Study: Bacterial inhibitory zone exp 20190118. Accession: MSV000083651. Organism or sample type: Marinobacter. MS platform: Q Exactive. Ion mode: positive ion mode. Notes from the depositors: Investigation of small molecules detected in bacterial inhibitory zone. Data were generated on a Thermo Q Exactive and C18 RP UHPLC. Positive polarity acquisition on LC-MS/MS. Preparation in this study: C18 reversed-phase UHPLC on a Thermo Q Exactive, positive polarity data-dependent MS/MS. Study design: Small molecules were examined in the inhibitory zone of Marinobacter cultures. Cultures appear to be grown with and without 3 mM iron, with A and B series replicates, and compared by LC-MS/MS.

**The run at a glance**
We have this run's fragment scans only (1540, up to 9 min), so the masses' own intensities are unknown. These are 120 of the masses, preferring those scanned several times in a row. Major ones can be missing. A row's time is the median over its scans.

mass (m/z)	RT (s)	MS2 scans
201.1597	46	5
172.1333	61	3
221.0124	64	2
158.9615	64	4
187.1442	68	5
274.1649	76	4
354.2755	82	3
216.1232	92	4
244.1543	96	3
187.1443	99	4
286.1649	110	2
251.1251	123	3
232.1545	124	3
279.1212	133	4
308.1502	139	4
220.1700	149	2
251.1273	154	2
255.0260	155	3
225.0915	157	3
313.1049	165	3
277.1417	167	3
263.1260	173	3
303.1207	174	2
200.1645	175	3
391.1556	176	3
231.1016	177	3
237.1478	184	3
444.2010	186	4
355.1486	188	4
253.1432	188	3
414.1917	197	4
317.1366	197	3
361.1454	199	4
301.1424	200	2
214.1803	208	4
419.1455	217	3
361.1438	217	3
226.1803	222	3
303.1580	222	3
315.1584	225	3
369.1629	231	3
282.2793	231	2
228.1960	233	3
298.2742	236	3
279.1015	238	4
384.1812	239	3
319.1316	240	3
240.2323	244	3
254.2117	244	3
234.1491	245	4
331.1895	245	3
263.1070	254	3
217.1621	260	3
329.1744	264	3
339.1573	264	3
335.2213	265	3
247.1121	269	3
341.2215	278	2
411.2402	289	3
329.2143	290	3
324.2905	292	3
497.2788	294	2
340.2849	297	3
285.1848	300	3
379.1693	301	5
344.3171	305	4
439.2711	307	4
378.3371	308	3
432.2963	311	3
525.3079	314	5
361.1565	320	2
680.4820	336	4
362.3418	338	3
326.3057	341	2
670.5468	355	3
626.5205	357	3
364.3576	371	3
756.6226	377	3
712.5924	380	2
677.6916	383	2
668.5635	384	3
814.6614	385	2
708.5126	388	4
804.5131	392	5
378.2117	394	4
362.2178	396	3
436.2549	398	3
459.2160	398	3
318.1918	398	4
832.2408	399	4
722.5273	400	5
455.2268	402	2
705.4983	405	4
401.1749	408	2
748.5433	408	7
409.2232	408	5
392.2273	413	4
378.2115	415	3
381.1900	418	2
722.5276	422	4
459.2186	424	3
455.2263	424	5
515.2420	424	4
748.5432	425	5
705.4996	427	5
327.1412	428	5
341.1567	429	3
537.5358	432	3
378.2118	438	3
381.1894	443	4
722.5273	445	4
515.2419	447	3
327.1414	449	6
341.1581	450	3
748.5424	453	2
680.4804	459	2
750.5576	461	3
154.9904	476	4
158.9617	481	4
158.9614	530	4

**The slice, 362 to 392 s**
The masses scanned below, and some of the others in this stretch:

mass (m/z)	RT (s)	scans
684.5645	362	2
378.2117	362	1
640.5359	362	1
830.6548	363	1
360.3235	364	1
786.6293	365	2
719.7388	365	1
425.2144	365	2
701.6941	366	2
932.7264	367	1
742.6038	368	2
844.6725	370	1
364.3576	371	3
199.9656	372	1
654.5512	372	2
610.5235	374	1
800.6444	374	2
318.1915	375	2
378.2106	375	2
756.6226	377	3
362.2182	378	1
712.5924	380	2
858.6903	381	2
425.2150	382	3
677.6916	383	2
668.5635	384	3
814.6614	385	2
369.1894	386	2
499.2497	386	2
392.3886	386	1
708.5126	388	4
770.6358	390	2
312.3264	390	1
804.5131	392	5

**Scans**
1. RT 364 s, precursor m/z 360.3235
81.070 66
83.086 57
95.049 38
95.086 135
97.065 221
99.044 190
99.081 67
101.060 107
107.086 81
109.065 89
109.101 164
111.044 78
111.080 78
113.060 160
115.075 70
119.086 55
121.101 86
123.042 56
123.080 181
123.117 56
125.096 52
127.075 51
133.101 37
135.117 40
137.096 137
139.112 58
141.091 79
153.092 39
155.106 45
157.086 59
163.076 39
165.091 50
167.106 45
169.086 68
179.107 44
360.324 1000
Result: Tentatively the lipid FA 22:1 amide (C22H43NO, [M+Na]+). Another ion of the same compound would help confirm this. (p = 0.51).
Annotated peaks:
360.324 = C22H43NNaO+ precursor
139.112 = C9H15O+
137.096 = C9H13O+
135.117 = C10H15+
133.101 = C10H13+
125.096 = C8H13O+
123.117 = C9H15+
123.080 = C8H11O+
121.101 = C9H13+
119.086 = C9H11+
111.080 = C7H11O+
109.101 = C8H13+
109.065 = C7H9O+
107.086 = C8H11+
99.081 = C6H11O+
97.065 = C6H9O+
95.086 = C7H11+
95.049 = C6H7O+
83.086 = C6H11+
81.070 = C6H9+

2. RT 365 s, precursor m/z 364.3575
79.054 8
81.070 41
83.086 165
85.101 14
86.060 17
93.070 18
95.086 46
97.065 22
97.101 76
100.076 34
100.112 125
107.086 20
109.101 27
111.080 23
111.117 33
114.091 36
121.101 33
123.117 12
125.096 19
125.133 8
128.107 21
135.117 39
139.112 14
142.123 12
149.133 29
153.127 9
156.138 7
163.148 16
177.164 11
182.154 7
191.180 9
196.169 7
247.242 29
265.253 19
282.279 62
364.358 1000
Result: The ion is C24H46NO+. (p = 0.97).
Annotated peaks:
364.358 = C24H46NO+ precursor
282.279 = C18H36NO+ loss of C6H10
265.253 = C18H33O+ loss of C6H13N
247.242 = C18H31+ loss of C6H15NO
196.169 = C12H22NO+ loss of C12H24
191.180 = C14H23+ loss of C10H23NO
182.154 = C11H20NO+ loss of C13H26
177.164 = C13H21+ loss of C11H25NO
163.148 = C12H19+
156.138 = C9H18NO+
153.127 = C10H17O+
149.133 = C11H17+
142.123 = C8H16NO+
139.112 = C9H15O+
135.117 = C10H15+
128.107 = C7H14NO+
125.133 = C9H17+
125.096 = C8H13O+
123.117 = C9H15+
121.101 = C9H13+
114.091 = C6H12NO+
111.117 = C8H15+
111.080 = C7H11O+
109.101 = C8H13+
107.086 = C8H11+
100.112 = C6H14N+
100.076 = C5H10NO+
97.101 = C7H13+
97.065 = C6H9O+
95.086 = C7H11+
93.070 = C7H9+
86.060 = C4H8NO+
85.101 = C6H13+
83.086 = C6H11+
81.070 = C6H9+
79.054 = C6H7+

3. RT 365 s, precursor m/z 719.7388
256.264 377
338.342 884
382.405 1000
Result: Best formula C47H94N2O2 as [M+H]+; not identified further.
Annotated peaks:
382.405 = C25H52NO+
338.342 = C22H44NO+
256.264 = C16H34NO+

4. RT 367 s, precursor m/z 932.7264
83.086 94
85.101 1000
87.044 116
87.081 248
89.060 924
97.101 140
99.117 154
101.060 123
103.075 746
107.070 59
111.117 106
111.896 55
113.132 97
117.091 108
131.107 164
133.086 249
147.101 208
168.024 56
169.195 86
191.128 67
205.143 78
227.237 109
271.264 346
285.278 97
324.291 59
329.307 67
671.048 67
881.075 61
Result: C48H102NO15+; most likely C48H98O15 as [M+NH4]+. No structure assigned. (p = 0.90).
Chance of each structure for C48H98O15 [M+NH4]+:
CCCCCCCCCCCCOCC(C)OCC(C)OCC(C)OCC(C)OCC(C)OCC(C)OCC(C)OCC(C)OCCOCCOCCOCCOCCOCCO (in silico), p=11%
not listed, p=89%
Annotated peaks:
324.291 = C20H38NO2+
285.278 = C18H37O2+
271.264 = C17H35O2+
227.237 = C15H31O+
205.143 = C10H21O4+
191.128 = C9H19O4+
169.195 = C12H25+
147.101 = C7H15O3+
133.086 = C6H13O3+
131.107 = C7H15O2+
117.091 = C6H13O2+
113.132 = C8H17+
111.117 = C8H15+
107.070 = C4H11O3+
103.075 = C5H11O2+
101.060 = C5H9O2+
99.117 = C7H15+
97.101 = C7H13+
89.060 = C4H9O2+
87.081 = C5H11O+
87.044 = C4H7O2+
85.101 = C6H13+
83.086 = C6H11+

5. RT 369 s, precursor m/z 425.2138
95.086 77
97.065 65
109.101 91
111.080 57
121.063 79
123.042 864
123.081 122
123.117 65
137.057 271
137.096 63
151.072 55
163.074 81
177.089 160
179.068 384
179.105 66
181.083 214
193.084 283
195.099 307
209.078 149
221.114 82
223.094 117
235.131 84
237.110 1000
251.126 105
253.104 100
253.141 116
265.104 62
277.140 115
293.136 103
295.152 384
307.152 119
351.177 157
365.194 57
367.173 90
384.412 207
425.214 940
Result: C20H34NaO8+; most likely C20H34O8 as [M+Na]+. No structure assigned. (p = 0.92).
Annotated peaks:
425.214 = C20H34NaO8+ precursor
365.194 = C18H30NaO6+ loss of C2H4O2
351.177 = C17H28NaO6+ loss of C3H6O2
293.136 = C14H22NaO5+ loss of C6H12O3
277.140 = C14H22NaO4+ loss of C6H12O4
265.104 = C12H18NaO5+ loss of C8H16O3
253.141 = C12H22NaO4+ loss of C8H12O4
253.104 = C11H18NaO5+ loss of C9H16O3
251.126 = C12H20NaO4+ loss of C8H14O4
237.110 = C11H18NaO4+ loss of C9H16O4
223.094 = C10H16NaO4+
221.114 = C11H18NaO3+
209.078 = C9H14NaO4+
195.099 = C9H16NaO3+
193.084 = C9H14NaO3+
181.083 = C8H14NaO3+
179.105 = C9H16NaO2+
179.068 = C8H12NaO3+
177.089 = C9H14NaO2+
163.074 = C8H12NaO2+
151.072 = C7H12NaO2+
137.096 = C9H13O+
137.057 = C6H10NaO2+
123.117 = C9H15+
123.081 = C8H11O+
123.042 = C5H8NaO2+
121.063 = C6H10NaO+
111.080 = C7H11O+
109.101 = C8H13+
97.065 = C6H9O+
95.086 = C7H11+

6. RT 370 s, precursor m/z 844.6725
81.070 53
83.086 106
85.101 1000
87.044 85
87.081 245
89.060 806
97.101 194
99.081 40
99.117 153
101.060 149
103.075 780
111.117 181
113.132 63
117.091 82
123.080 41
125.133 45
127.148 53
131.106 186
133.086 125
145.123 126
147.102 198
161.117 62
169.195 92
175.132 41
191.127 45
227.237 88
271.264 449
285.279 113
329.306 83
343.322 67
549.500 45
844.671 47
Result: C44H94NO13+; most likely C44H90O13 as [M+NH4]+. No structure assigned. (p = 0.98).
Annotated peaks:
844.671 = C44H94NO13+ precursor
343.322 = C21H43O3+
329.306 = C20H41O3+
285.279 = C18H37O2+
271.264 = C17H35O2+
227.237 = C15H31O+
191.127 = C9H19O4+
175.132 = C9H19O3+
169.195 = C12H25+
161.117 = C8H17O3+
147.102 = C7H15O3+
145.123 = C8H17O2+
131.106 = C7H15O2+
127.148 = C9H19+
125.133 = C9H17+
123.080 = C8H11O+
117.091 = C6H13O2+
113.132 = C8H17+
111.117 = C8H15+
103.075 = C5H11O2+
101.060 = C5H9O2+
99.117 = C7H15+
99.081 = C6H11O+
97.101 = C7H13+
87.081 = C5H11O+
87.044 = C4H7O2+
85.101 = C6H13+
83.086 = C6H11+
81.070 = C6H9+

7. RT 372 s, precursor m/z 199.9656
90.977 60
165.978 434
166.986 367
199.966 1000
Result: C7H6NS3+; most likely C7H5NS3 as [M+H]+. No structure assigned. (p = 0.95).
Chance of each structure for C7H5NS3 [M+H]+:
2-(disulfanyl)-1,3-benzothiazole, SSc1nc2ccccc2s1, p=31%
not listed, p=69%
Annotated peaks:
199.966 = C7H6NS3+ precursor
165.978 = C7H4NS2+ loss of H2S

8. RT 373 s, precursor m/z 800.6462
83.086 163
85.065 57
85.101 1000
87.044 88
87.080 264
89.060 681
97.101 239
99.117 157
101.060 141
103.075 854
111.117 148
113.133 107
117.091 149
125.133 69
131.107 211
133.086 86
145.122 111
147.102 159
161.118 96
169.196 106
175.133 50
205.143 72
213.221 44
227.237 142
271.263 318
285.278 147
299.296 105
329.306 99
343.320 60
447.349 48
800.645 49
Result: C42H90NO12+; most likely C42H86O12 as [M+NH4]+. No structure assigned. (p = 0.98). Likely class: Organooxygen compounds.
Annotated peaks:
800.645 = C42H90NO12+ precursor
343.320 = C21H43O3+
329.306 = C20H41O3+
299.296 = C19H39O2+
285.278 = C18H37O2+
271.263 = C17H35O2+
227.237 = C15H31O+
213.221 = C14H29O+
205.143 = C10H21O4+
175.133 = C9H19O3+
169.196 = C12H25+
161.118 = C8H17O3+
147.102 = C7H15O3+
145.122 = C8H17O2+
131.107 = C7H15O2+
125.133 = C9H17+
117.091 = C6H13O2+
113.133 = C8H17+
111.117 = C8H15+
103.075 = C5H11O2+
101.060 = C5H9O2+
99.117 = C7H15+
97.101 = C7H13+
87.080 = C5H11O+
87.044 = C4H7O2+
85.101 = C6H13+
85.065 = C5H9O+
83.086 = C6H11+

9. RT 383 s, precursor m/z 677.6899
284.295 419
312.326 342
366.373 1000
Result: Formula only (level 4): C44H88N2O2, [M+H]+.
Annotated peaks:
366.373 = C24H48NO+
312.326 = C20H42NO+
284.295 = C18H38NO+

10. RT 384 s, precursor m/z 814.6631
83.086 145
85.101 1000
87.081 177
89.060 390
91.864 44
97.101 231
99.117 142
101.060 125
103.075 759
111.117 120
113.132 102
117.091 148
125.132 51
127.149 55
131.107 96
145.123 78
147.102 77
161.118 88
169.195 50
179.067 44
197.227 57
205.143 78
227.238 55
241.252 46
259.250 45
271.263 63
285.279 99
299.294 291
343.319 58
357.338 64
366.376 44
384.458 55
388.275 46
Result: C43H92NO12+; most likely C43H88O12 as [M+NH4]+. No structure assigned. (p = 0.96).
Annotated peaks:
366.376 = C24H48NO+
357.338 = C22H45O3+
343.319 = C21H43O3+
299.294 = C19H39O2+
285.279 = C18H37O2+
271.263 = C17H35O2+
241.252 = C16H33O+
227.238 = C15H31O+
205.143 = C10H21O4+
197.227 = C14H29+
169.195 = C12H25+
161.118 = C8H17O3+
147.102 = C7H15O3+
145.123 = C8H17O2+
131.107 = C7H15O2+
127.149 = C9H19+
125.132 = C9H17+
117.091 = C6H13O2+
113.132 = C8H17+
111.117 = C8H15+
103.075 = C5H11O2+
101.060 = C5H9O2+
99.117 = C7H15+
97.101 = C7H13+
87.081 = C5H11O+
85.101 = C6H13+
83.086 = C6H11+

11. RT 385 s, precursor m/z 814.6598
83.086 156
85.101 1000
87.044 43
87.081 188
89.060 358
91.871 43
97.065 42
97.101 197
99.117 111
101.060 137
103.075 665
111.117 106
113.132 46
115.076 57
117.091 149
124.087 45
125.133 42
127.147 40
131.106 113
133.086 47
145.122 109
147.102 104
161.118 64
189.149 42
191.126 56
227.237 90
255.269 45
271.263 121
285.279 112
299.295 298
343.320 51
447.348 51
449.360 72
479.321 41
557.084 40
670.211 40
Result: C43H92NO12+; most likely C43H88O12 as [M+NH4]+. No structure assigned. (p = 0.97). Likely class: Organooxygen compounds.
Annotated peaks:
447.348 = C28H47O4+
343.320 = C21H43O3+
299.295 = C19H39O2+
285.279 = C18H37O2+
271.263 = C17H35O2+
255.269 = C17H35O+
227.237 = C15H31O+
191.126 = C9H19O4+
189.149 = C10H21O3+
161.118 = C8H17O3+
147.102 = C7H15O3+
145.122 = C8H17O2+
131.106 = C7H15O2+
127.147 = C9H19+
125.133 = C9H17+
117.091 = C6H13O2+
115.076 = C6H11O2+
113.132 = C8H17+
111.117 = C8H15+
103.075 = C5H11O2+
101.060 = C5H9O2+
99.117 = C7H15+
97.101 = C7H13+
97.065 = C6H9O+
87.081 = C5H11O+
87.044 = C4H7O2+
85.101 = C6H13+
83.086 = C6H11+

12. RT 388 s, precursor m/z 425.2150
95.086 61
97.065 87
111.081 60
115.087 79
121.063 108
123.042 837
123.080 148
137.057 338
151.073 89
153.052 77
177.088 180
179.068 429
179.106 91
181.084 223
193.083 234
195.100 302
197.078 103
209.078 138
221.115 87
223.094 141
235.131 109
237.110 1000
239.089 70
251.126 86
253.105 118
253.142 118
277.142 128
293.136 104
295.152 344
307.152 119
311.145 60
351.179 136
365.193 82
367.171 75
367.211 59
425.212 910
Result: C20H34NaO8+; most likely C20H34O8 as [M+Na]+. No structure assigned. (p = 0.93).
Annotated peaks:
425.212 = C20H34NaO8+ precursor
367.171 = C17H28NaO7+ loss of C3H6O
365.193 = C18H30NaO6+ loss of C2H4O2
311.145 = C14H24NaO6+ loss of C6H10O2
293.136 = C14H22NaO5+ loss of C6H12O3
277.142 = C14H22NaO4+ loss of C6H12O4
239.089 = C10H16NaO5+ loss of C10H18O3
237.110 = C11H18NaO4+ loss of C9H16O4
223.094 = C10H16NaO4+
221.115 = C11H18NaO3+
209.078 = C9H14NaO4+
197.078 = C8H14NaO4+
195.100 = C9H16NaO3+
193.083 = C9H14NaO3+
181.084 = C8H14NaO3+
179.068 = C8H12NaO3+
177.088 = C9H14NaO2+
153.052 = C6H10NaO3+
151.073 = C7H12NaO2+
137.057 = C6H10NaO2+
123.080 = C8H11O+
123.042 = C5H8NaO2+
121.063 = C6H10NaO+
111.081 = C7H11O+
97.065 = C6H9O+
95.086 = C7H11+

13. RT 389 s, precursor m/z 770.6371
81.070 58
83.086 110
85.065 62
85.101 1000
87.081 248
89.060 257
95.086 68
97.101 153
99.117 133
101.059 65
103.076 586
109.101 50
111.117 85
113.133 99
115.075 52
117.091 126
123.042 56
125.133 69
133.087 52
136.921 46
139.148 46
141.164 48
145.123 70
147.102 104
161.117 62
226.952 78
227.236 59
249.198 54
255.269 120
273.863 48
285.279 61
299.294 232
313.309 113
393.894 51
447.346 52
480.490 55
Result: C41H88NO11+; most likely C41H84O11 as [M+NH4]+. No structure assigned. (p = 0.92).
Annotated peaks:
313.309 = C20H41O2+
299.294 = C19H39O2+
285.279 = C18H37O2+
255.269 = C17H35O+
227.236 = C15H31O+
161.117 = C8H17O3+
147.102 = C7H15O3+
145.123 = C8H17O2+
141.164 = C10H21+
139.148 = C10H19+
125.133 = C9H17+
117.091 = C6H13O2+
115.075 = C6H11O2+
113.133 = C8H17+
111.117 = C8H15+
109.101 = C8H13+
103.076 = C5H11O2+
101.059 = C5H9O2+
99.117 = C7H15+
97.101 = C7H13+
95.086 = C7H11+
87.081 = C5H11O+
85.101 = C6H13+
85.065 = C5H9O+
83.086 = C6H11+
81.070 = C6H9+

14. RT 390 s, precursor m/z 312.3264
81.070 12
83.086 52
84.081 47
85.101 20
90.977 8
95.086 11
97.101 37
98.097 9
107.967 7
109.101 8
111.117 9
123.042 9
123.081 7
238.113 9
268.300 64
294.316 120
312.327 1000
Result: C20H42NO+; most likely C20H41NO as [M+H]+. No structure assigned. (p = 0.74).
Chance of each structure for C20H41NO [M+H]+:
2-(octadec-1-enylamino)ethanol, CCCCCCCCCCCCCCCCC=CNCCO, p=38%
1-(octadec-1-enylamino)ethanol, CCCCCCCCCCCCCCCCC=CNC(C)O, p=18%
not listed, p=44%
Annotated peaks:
312.327 = C20H42NO+ precursor
294.316 = C20H40N+ loss of H2O
268.300 = C18H38N+ loss of C2H4O
111.117 = C8H15+
109.101 = C8H13+
98.097 = C6H12N+
97.101 = C7H13+
95.086 = C7H11+
85.101 = C6H13+
84.081 = C5H10N+
83.086 = C6H11+
81.070 = C6H9+

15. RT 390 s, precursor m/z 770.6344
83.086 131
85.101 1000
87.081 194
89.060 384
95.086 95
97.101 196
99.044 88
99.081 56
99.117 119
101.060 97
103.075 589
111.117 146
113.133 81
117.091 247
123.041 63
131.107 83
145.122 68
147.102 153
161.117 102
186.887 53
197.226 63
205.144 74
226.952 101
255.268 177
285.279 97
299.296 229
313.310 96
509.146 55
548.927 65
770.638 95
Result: C41H88NO11+; most likely C41H84O11 as [M+NH4]+. No structure assigned. (p = 0.92).
Annotated peaks:
770.638 = C41H88NO11+ precursor
313.310 = C20H41O2+
299.296 = C19H39O2+
285.279 = C18H37O2+
255.268 = C17H35O+
205.144 = C10H21O4+
197.226 = C14H29+
161.117 = C8H17O3+
147.102 = C7H15O3+
145.122 = C8H17O2+
131.107 = C7H15O2+
117.091 = C6H13O2+
113.133 = C8H17+
111.117 = C8H15+
103.075 = C5H11O2+
101.060 = C5H9O2+
99.117 = C7H15+
99.081 = C6H11O+
99.044 = C5H7O2+
97.101 = C7H13+
95.086 = C7H11+
87.081 = C5H11O+
85.101 = C6H13+
83.086 = C6H11+

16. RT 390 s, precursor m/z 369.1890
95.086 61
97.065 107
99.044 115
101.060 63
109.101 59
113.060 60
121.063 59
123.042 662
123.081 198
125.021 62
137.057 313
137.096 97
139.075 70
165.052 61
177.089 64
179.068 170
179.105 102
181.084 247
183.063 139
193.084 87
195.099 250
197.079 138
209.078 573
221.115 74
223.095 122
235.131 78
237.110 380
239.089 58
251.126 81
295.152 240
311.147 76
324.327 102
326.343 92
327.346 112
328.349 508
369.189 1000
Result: C17H30NaO7+; most likely C17H30O7 as [M+Na]+. No structure assigned. (p = 0.83).
Annotated peaks:
369.189 = C17H30NaO7+ precursor
239.089 = C10H16NaO5+ loss of C7H14O2
237.110 = C11H18NaO4+ loss of C6H12O3
223.095 = C10H16NaO4+ loss of C7H14O3
221.115 = C11H18NaO3+ loss of C6H12O4
209.078 = C9H14NaO4+ loss of C8H16O3
197.079 = C8H14NaO4+ loss of C9H16O3
195.099 = C9H16NaO3+ loss of C8H14O4
193.084 = C9H14NaO3+ loss of C8H16O4
183.063 = C7H12NaO4+ loss of C10H18O3
181.084 = C8H14NaO3+ loss of C9H16O4
179.105 = C9H16NaO2+ loss of C8H14O5
179.068 = C8H12NaO3+ loss of C9H18O4
177.089 = C9H14NaO2+ loss of C8H16O5
165.052 = C7H10NaO3+
139.075 = C8H11O2+
137.096 = C9H13O+
137.057 = C6H10NaO2+
125.021 = C4H6NaO3+
123.081 = C8H11O+
123.042 = C5H8NaO2+
121.063 = C6H10NaO+
113.060 = C6H9O2+
109.101 = C8H13+
101.060 = C5H9O2+
99.044 = C5H7O2+
97.065 = C6H9O+
95.086 = C7H11+

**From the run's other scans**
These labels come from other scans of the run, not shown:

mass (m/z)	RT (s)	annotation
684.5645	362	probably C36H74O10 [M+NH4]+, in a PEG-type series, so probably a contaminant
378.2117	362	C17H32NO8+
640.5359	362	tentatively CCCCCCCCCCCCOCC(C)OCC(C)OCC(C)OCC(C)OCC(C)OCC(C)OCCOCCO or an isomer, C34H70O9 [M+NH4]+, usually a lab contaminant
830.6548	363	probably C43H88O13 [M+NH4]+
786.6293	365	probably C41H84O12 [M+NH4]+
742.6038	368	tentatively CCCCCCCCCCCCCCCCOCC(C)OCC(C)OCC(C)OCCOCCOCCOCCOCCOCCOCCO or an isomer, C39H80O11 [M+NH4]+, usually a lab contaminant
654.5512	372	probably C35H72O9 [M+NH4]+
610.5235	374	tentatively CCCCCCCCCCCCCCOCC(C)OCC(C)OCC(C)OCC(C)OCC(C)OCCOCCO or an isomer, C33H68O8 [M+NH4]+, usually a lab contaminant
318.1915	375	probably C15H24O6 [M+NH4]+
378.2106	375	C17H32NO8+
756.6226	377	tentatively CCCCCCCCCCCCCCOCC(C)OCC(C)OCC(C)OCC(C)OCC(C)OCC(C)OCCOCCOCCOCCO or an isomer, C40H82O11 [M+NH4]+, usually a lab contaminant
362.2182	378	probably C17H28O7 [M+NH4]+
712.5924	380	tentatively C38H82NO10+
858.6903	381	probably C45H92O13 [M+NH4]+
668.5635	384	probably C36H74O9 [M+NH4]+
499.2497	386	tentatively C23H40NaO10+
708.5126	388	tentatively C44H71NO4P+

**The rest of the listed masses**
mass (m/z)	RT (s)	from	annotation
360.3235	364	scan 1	tentatively FA 22:1 amide, C22H43NO [M+Na]+, usually a lab contaminant
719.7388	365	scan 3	probably C47H94N2O2 [M+H]+
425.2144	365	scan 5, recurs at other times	probably C20H34O8 [M+Na]+ (perhaps background, or a peak's tail)
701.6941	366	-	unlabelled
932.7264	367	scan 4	probably C48H98O15 [M+NH4]+
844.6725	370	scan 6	probably C44H90O13 [M+NH4]+
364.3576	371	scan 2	C24H46NO+
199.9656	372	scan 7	probably C7H5NS3 [M+H]+
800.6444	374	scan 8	probably C42H86O12 [M+NH4]+
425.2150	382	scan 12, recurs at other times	probably C20H34O8 [M+Na]+ (perhaps background, or a peak's tail)
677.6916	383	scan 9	probably C44H88N2O2 [M+H]+
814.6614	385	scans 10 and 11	probably C43H88O12 [M+NH4]+
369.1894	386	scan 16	probably C17H30O7 [M+Na]+
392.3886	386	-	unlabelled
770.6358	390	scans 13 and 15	probably C41H84O11 [M+NH4]+
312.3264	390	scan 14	probably C20H41NO [M+H]+
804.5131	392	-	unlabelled